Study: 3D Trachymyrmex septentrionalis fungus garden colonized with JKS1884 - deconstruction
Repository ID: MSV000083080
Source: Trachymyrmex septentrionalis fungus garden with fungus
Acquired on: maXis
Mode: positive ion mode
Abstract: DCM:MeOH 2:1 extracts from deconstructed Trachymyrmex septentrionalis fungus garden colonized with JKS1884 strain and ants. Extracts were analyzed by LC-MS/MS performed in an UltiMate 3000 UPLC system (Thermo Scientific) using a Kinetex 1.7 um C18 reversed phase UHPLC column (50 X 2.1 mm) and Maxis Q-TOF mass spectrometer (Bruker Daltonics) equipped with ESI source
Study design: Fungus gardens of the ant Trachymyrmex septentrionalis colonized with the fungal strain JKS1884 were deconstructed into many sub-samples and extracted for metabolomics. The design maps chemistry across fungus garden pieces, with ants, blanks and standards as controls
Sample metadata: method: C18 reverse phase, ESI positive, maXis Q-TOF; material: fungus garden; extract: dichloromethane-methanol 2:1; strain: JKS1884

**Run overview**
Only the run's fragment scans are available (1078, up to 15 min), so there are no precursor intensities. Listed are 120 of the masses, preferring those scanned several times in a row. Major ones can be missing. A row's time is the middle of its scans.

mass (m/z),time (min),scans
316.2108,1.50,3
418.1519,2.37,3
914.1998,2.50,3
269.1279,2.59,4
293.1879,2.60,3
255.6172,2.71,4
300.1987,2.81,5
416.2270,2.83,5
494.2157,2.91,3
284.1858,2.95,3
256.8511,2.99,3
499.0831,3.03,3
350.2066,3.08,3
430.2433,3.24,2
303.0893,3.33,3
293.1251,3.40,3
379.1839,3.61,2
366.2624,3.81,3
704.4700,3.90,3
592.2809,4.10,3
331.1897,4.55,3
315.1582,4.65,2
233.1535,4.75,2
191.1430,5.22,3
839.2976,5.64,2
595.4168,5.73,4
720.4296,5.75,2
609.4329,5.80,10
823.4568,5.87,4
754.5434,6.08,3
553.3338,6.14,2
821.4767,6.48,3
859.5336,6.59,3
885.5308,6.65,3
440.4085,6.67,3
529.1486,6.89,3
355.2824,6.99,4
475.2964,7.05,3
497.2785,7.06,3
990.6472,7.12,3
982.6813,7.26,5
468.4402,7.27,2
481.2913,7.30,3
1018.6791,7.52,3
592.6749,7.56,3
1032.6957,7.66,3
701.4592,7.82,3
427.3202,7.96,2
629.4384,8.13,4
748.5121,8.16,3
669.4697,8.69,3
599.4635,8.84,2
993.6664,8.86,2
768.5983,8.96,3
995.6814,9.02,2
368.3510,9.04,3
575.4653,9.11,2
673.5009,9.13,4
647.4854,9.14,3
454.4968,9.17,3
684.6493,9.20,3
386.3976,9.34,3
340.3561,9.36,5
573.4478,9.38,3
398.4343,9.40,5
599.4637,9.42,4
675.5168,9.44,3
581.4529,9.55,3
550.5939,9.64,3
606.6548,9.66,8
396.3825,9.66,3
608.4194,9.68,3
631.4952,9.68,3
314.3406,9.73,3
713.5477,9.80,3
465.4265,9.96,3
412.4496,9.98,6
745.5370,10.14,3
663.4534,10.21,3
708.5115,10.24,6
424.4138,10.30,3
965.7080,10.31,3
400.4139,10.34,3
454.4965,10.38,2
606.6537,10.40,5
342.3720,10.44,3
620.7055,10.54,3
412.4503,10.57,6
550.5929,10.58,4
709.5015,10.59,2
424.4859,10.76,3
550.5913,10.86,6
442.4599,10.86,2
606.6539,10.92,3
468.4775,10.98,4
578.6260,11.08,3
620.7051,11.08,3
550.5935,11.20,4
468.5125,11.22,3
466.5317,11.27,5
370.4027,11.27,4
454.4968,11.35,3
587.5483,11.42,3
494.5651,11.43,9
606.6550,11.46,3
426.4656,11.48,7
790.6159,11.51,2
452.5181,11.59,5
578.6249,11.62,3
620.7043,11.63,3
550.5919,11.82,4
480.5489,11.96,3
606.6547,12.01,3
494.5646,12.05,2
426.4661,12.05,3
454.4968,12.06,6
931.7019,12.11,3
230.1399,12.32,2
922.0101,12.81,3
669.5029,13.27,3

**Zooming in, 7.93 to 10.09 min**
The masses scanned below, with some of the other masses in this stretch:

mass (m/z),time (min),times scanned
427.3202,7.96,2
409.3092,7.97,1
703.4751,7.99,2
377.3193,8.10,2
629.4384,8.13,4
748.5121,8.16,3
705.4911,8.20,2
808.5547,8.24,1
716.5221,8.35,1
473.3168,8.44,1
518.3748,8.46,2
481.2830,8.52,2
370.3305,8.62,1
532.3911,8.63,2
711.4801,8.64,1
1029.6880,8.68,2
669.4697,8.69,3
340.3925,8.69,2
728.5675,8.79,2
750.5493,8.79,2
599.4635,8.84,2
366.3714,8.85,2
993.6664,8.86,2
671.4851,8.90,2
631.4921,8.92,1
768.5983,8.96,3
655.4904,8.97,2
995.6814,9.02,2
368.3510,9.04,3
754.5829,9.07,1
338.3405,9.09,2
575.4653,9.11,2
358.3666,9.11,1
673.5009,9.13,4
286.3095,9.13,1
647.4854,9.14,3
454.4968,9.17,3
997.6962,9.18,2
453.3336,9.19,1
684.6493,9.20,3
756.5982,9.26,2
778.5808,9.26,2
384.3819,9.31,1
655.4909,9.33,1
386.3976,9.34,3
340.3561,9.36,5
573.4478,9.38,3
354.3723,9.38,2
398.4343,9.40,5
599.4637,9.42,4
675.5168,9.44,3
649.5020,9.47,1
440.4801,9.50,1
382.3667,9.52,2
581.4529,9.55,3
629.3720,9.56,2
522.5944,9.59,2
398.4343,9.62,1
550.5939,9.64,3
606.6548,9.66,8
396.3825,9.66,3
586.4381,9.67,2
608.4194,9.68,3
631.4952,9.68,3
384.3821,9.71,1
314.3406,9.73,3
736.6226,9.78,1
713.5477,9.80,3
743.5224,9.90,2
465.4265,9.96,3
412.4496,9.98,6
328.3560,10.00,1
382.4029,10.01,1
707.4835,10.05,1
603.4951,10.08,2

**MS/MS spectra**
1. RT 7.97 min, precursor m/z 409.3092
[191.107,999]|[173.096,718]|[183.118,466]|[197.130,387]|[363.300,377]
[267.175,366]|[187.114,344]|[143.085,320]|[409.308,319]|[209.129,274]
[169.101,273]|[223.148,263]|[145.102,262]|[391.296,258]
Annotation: Ion formula C28H41O2+; adduct and structure open. (p = 0.93).
Peak formulas, by exact mass:
  m/z 409.308 C28H41O2+ (precursor)
  m/z 267.175 C19H23O+
  m/z 223.148 C17H19+
  m/z 191.107 C12H15O2+
  m/z 183.118 C14H15+
  m/z 173.096 C12H13O+
  m/z 169.101 C13H13+
  m/z 145.102 C11H13+
  m/z 143.085 C11H11+

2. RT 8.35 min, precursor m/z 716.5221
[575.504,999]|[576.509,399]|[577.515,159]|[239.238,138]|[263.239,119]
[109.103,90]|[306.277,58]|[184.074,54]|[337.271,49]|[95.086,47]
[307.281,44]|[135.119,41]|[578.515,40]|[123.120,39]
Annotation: Ion formula C39H75NO8P+; adduct and structure open. (p = 1.00). Likely class: Glycerophospholipids.
Peak formulas, by exact mass:
  m/z 575.504 C37H67O4+
  m/z 239.238 C16H31O+
  m/z 184.074 C5H15NO4P+
  m/z 95.086 C7H11+

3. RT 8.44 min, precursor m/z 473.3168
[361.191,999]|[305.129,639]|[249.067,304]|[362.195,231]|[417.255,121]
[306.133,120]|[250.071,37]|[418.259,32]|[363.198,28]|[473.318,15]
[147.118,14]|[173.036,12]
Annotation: Likely formula C29H45O3P ([M+H]+, ion C29H46O3P+). (p = 0.94). Likely class: Benzene and substituted derivatives.
Peak formulas, by exact mass:
  m/z 473.318 C29H46O3P+ (precursor)
  m/z 417.255 C25H38O3P+
  m/z 361.191 C21H30O3P+
  m/z 305.129 C17H22O3P+
  m/z 249.067 C13H14O3P+
Possible structures for C29H45O3P [M+H]+ (probability):
  0.25 CC(C)(C)c1ccc(OP(C)(=O)Oc2ccc(C(C)(C)C)cc2C(C)(C)C)c(C(C)(C)C)c1
  0.14 bis(2,4-ditert-butylphenyl) methyl phosphite, COP(Oc1ccc(C(C)(C)C)cc1C(C)(C)C)Oc1ccc(C(C)(C)C)cc1C(C)(C)C
  0.11 Cc1cc(C(C)(C)C)c(OP(O)Oc2ccc(C(C)(C)C)cc2C(C)(C)C)c(C(C)(C)C)c1
  0.50 something else

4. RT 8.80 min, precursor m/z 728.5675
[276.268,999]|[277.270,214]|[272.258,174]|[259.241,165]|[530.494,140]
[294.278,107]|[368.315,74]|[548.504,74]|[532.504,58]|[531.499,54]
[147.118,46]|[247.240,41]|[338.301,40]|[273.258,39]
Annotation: Lipid HexCer 35:2;O3 (C41H77NO9, [M+H]+); chains and positions are not fixed. (p = 0.96).
Peak formulas, by exact mass:
  m/z 548.504 C35H66NO3+
  m/z 530.494 C35H64NO2+
  m/z 368.315 C22H42NO3+
  m/z 276.268 C19H34N+
  m/z 272.258 C16H34NO2+
  m/z 259.241 C19H31+
  m/z 147.118 C11H15+

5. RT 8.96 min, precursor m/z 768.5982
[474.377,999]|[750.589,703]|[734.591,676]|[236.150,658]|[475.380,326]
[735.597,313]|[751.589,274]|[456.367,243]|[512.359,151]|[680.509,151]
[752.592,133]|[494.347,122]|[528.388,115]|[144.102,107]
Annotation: Losses from the precursor: H2O to 750.589. By mass alone: 144.102 C7H14NO2+.

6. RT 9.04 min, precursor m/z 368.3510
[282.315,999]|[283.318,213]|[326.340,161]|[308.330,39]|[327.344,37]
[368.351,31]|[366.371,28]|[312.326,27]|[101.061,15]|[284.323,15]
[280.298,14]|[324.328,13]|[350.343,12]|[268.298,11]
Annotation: Ion formula C23H46NO2+; adduct and structure open. (p = 0.99).
Peak formulas, by exact mass:
  m/z 368.351 C23H46NO2+ (precursor)
  m/z 282.315 C19H40N+

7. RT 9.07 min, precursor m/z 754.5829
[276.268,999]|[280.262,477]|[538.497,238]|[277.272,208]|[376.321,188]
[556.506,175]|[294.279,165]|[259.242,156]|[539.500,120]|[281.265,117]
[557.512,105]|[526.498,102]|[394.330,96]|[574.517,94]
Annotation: Likely formula C43H79NO9 ([M+H]+, ion C43H80NO9+). (p = 0.99).
Peak formulas, by exact mass:
  m/z 526.498 C36H64NO+
  m/z 394.330 C24H44NO3+
  m/z 376.321 C24H42NO2+
  m/z 294.279 C19H36NO+
  m/z 280.262 C18H34NO+
  m/z 276.268 C19H34N+
  m/z 259.242 C19H31+

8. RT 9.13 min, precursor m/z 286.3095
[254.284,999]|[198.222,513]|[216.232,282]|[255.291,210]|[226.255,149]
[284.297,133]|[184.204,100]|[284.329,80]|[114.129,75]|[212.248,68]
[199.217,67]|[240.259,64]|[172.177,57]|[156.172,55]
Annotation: Likely formula C18H39NO ([M+H]+, ion C18H40NO+). (p = 0.82).
Peak formulas, by exact mass:
  m/z 254.284 C17H36N+
  m/z 216.232 C13H30NO+
  m/z 198.222 C13H28N+
  m/z 114.129 C7H16N+

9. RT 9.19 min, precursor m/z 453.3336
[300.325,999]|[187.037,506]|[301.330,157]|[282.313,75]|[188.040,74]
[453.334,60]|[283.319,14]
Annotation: Ion formula probably C28H46NaO3+. Another ion of the same compound would help confirm this. Some main peaks are unassigned, so the spectrum may be mixed.

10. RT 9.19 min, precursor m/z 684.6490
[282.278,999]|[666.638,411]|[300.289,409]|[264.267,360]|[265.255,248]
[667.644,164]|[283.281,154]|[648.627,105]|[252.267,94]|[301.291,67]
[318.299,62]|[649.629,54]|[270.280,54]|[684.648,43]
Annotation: Ion formula probably C42H86NO5+. A better scan would help confirm this. (p = 0.82).
Peak formulas, by exact mass:
  m/z 684.648 C42H86NO5+ (precursor)
  m/z 666.638 C42H84NO4+
  m/z 648.627 C42H82NO3+
  m/z 300.289 C18H38NO2+
  m/z 282.278 C18H36NO+
  m/z 270.280 C17H36NO+

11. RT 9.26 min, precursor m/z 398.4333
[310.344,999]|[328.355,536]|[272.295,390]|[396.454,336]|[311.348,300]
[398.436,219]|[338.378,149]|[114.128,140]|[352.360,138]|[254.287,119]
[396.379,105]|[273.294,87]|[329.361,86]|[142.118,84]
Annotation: Ion formula probably C26H56NO+. A better scan would help confirm this. Some main peaks are unassigned, so the spectrum may be mixed.

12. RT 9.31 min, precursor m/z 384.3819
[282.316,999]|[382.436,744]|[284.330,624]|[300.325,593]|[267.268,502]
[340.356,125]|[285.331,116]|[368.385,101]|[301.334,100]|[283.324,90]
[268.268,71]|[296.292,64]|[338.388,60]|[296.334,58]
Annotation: Ion formula probably C24H50NO2+. A better scan would help confirm this. (p = 0.77).
Peak formulas, by exact mass:
  m/z 340.356 C22H46NO+
  m/z 300.325 C19H42NO+
  m/z 284.330 C19H42N+
  m/z 282.316 C19H40N+
  m/z 267.268 C18H35O+

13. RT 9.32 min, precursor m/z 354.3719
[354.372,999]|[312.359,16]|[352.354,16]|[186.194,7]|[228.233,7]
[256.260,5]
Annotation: Ion formula C23H48NO+; adduct and structure open. A better scan would help confirm this.

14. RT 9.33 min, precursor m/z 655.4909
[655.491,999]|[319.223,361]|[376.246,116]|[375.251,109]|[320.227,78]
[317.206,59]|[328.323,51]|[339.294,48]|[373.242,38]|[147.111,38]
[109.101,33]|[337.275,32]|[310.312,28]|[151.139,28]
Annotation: Ion formula probably C39H68NaO6+. This spectrum alone may not be enough to confirm it.

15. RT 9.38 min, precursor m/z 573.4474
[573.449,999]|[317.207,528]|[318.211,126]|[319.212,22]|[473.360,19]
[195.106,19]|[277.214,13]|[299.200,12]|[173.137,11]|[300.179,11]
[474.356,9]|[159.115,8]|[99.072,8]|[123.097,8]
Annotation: Ion formula probably C36H61O5+. A better scan would help confirm this.

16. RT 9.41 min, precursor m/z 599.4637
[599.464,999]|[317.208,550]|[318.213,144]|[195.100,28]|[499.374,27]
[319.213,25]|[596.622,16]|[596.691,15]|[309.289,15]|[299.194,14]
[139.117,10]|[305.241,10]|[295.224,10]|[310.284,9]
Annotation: Likely formula C36H64O5 ([M+Na]+, ion C36H64NaO5+). (p = 0.72). Likely class: Fatty Acyls.
Peak formulas, by exact mass:
  m/z 599.464 C36H64NaO5+ (precursor)
  m/z 499.374 C30H52NaO4+
  m/z 317.208 C18H30NaO3+
  m/z 195.100 C9H16NaO3+

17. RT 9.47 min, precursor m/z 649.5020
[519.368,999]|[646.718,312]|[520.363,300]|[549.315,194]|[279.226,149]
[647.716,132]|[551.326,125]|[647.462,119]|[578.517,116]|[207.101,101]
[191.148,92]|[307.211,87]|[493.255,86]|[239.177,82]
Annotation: Ion formula probably C37H70NaO7+. A better scan would help confirm this.

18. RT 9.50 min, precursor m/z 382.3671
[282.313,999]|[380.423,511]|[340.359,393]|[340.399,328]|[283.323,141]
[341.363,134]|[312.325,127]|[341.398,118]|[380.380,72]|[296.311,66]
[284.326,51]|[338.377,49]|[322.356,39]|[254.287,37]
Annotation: Ion formula C24H48NO2+; adduct and structure open. A better scan would help confirm this.

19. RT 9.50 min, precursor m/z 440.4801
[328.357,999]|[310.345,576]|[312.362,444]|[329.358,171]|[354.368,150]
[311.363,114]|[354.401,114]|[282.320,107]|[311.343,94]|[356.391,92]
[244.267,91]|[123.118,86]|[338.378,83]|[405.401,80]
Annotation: Ion formula probably C29H62NO+. A better scan would help confirm this. (p = 0.76).
Peak formulas, by exact mass:
  m/z 356.391 C23H50NO+
  m/z 338.378 C23H48N+
  m/z 328.357 C21H46NO+
  m/z 312.362 C21H46N+
  m/z 123.118 C9H15+

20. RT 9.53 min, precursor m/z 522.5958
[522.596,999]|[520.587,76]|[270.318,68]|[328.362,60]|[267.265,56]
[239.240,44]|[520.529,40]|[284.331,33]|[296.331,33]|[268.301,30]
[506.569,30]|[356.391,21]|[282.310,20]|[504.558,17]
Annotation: Ion formula probably C36H76N+.

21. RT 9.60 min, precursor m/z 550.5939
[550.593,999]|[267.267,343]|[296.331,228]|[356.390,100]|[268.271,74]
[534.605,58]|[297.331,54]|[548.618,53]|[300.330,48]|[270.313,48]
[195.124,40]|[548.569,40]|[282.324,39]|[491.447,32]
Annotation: Ion formula probably C37H76NO+. A better scan would help confirm this.

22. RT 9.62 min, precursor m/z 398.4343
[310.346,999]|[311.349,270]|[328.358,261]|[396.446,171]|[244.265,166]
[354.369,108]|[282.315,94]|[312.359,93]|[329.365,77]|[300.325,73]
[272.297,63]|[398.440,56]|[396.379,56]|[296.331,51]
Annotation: Ion formula probably C26H56NO+. A better scan would help confirm this. (p = 0.86).
Peak formulas, by exact mass:
  m/z 398.440 C26H56NO+ (precursor)
  m/z 328.358 C21H46NO+
  m/z 310.346 C21H44N+
  m/z 300.325 C19H42NO+
  m/z 296.331 C20H42N+
  m/z 282.315 C19H40N+
  m/z 244.265 C15H34NO+

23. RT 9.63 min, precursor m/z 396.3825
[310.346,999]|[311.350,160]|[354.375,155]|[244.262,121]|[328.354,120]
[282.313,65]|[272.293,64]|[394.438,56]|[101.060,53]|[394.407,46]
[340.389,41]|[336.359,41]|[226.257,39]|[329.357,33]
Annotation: Ion formula probably C25H50NO2+. A better scan would help confirm this. (p = 0.82).
Peak formulas, by exact mass:
  m/z 354.375 C23H48NO+
  m/z 310.346 C21H44N+
  m/z 101.060 C5H9O2+

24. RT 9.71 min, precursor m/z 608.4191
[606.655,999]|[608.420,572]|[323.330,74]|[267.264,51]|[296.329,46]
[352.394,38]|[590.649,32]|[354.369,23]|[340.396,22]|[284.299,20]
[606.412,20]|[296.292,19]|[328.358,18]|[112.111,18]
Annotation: Ion formula probably C36H60NNaO3P+. Another ion of the same compound would help confirm this.

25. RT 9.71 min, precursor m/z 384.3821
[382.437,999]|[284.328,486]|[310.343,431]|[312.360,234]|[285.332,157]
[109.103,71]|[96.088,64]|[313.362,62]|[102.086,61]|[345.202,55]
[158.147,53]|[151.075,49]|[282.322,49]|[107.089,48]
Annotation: Ion formula C24H50NO2+; adduct and structure open. A better scan would help confirm this. Some main peaks are unassigned, so the spectrum may be mixed.

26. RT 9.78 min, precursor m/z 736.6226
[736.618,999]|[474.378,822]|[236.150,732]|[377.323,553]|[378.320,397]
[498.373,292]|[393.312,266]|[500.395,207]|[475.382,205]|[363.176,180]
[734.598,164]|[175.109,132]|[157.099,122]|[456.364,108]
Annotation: Unassigned.

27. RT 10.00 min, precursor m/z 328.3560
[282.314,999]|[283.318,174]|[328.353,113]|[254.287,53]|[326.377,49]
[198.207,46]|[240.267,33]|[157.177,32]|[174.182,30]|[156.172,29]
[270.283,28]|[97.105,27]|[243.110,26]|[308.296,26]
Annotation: Ion formula C21H46NO+; adduct and structure open. A better scan would help confirm this.

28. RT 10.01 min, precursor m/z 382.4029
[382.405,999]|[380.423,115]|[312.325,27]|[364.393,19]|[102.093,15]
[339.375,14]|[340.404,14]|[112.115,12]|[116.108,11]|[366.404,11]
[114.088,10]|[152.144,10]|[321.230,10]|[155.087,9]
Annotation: Losses from the precursor: H2O to 364.393. By mass alone: 152.144 C10H18N+, 116.108 C6H14NO+.

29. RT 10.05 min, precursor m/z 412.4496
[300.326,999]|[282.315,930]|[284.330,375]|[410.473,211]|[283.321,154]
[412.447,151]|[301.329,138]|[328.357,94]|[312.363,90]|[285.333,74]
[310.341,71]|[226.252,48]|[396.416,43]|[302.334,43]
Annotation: Likely formula C27H58NO ([M]+, ion C27H58NO+). (p = 0.78). Likely class: Organonitrogen compounds. A better scan would help confirm this.
Peak formulas, by exact mass:
  m/z 412.447 C27H58NO+ (precursor)
  m/z 328.357 C21H46NO+
  m/z 312.363 C21H46N+
  m/z 300.326 C19H42NO+
  m/z 282.315 C19H40N+
  m/z 226.252 C15H32N+

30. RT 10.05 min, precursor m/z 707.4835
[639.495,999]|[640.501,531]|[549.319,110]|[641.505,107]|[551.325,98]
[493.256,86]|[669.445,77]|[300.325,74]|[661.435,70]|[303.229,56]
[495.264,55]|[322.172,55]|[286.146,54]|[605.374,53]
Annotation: Ion formula probably C42H68NaO7+. Another ion of the same compound would help confirm this. (p = 0.78).
Peak formulas, by exact mass:
  m/z 549.319 C32H46NaO6+
  m/z 493.256 C28H38NaO6+
  m/z 303.229 C18H32NaO2+

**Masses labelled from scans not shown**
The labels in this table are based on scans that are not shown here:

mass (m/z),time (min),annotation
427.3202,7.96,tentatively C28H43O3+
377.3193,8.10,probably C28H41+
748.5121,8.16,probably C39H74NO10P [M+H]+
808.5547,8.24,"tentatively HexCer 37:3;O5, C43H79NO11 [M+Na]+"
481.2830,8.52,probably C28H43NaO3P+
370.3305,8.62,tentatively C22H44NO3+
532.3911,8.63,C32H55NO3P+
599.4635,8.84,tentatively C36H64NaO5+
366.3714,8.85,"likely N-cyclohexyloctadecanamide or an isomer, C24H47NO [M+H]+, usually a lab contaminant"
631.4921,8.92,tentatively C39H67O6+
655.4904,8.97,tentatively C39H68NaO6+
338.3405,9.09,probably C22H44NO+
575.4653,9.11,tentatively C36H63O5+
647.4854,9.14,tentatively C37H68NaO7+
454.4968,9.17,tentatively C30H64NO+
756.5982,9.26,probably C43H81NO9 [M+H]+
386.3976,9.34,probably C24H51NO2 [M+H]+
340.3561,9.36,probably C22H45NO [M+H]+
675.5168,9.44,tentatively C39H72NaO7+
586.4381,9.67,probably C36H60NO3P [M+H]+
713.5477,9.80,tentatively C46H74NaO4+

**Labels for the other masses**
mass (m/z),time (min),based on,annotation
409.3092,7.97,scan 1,C28H41O2+
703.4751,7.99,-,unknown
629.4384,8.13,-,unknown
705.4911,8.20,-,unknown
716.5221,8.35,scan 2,C39H75NO8P+
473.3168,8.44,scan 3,probably C29H45O3P [M+H]+
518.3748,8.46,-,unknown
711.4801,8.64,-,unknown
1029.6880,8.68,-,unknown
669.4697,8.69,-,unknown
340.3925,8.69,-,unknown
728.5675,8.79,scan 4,"HexCer 35:2;O3, C41H77NO9 [M+H]+"
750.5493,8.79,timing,probably [M+Na]+ of the molecule that gives 728.5675 (HexCer 35:2;O3)
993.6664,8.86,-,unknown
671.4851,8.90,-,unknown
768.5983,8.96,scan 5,unknown
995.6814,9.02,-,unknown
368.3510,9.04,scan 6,C23H46NO2+
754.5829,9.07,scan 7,probably C43H79NO9 [M+H]+
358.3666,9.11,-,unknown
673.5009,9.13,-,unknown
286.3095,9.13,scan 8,probably C18H39NO [M+H]+
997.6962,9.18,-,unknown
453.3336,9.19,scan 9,tentatively C28H46NaO3+ (the spectrum may be mixed)
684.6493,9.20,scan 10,tentatively C42H86NO5+
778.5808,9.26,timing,probably [M+Na]+ of the molecule that gives 756.5982 (C43H81NO9)
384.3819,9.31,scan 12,tentatively C24H50NO2+
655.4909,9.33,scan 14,tentatively C39H68NaO6+
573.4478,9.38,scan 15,tentatively C36H61O5+
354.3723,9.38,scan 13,probably C23H48NO+
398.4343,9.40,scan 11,tentatively C26H56NO+ (the spectrum may be mixed)
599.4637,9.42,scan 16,probably C36H64O5 [M+Na]+
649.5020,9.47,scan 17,tentatively C37H70NaO7+
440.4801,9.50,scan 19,tentatively C29H62NO+
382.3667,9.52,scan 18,probably C24H48NO2+
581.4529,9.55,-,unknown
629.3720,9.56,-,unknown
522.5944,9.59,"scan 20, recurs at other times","tentatively C36H76N+ (perhaps background, or a peak's tail)"
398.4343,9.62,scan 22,tentatively C26H56NO+
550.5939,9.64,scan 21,tentatively C37H76NO+
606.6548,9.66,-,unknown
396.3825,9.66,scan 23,tentatively C25H50NO2+
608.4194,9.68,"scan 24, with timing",probably [M+Na]+ of the molecule that gives 586.4381 (C36H60NO3P)
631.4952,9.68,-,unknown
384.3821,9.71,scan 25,probably C24H50NO2+ (the spectrum may be mixed)
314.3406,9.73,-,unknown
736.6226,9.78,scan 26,unknown
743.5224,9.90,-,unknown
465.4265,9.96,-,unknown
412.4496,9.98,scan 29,probably C27H58NO [M]+
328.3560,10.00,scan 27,probably C21H46NO+
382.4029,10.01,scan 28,unknown
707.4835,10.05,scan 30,tentatively C42H68NaO7+
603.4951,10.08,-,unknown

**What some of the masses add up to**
- At 8.79 min, 2 masses probably come from one molecule, HexCer 35:2;O3 (C41H77NO9): 728.5675 [M+H]+ and 750.5493 [M+Na]+.
- At 9.26 min, 2 masses probably come from one molecule, C43H81NO9: 756.5982 [M+H]+ and 778.5808 [M+Na]+.
- At 9.67 min, 2 masses probably come from one molecule, C36H60NO3P: 586.4381 [M+H]+ and 608.4194 [M+Na]+.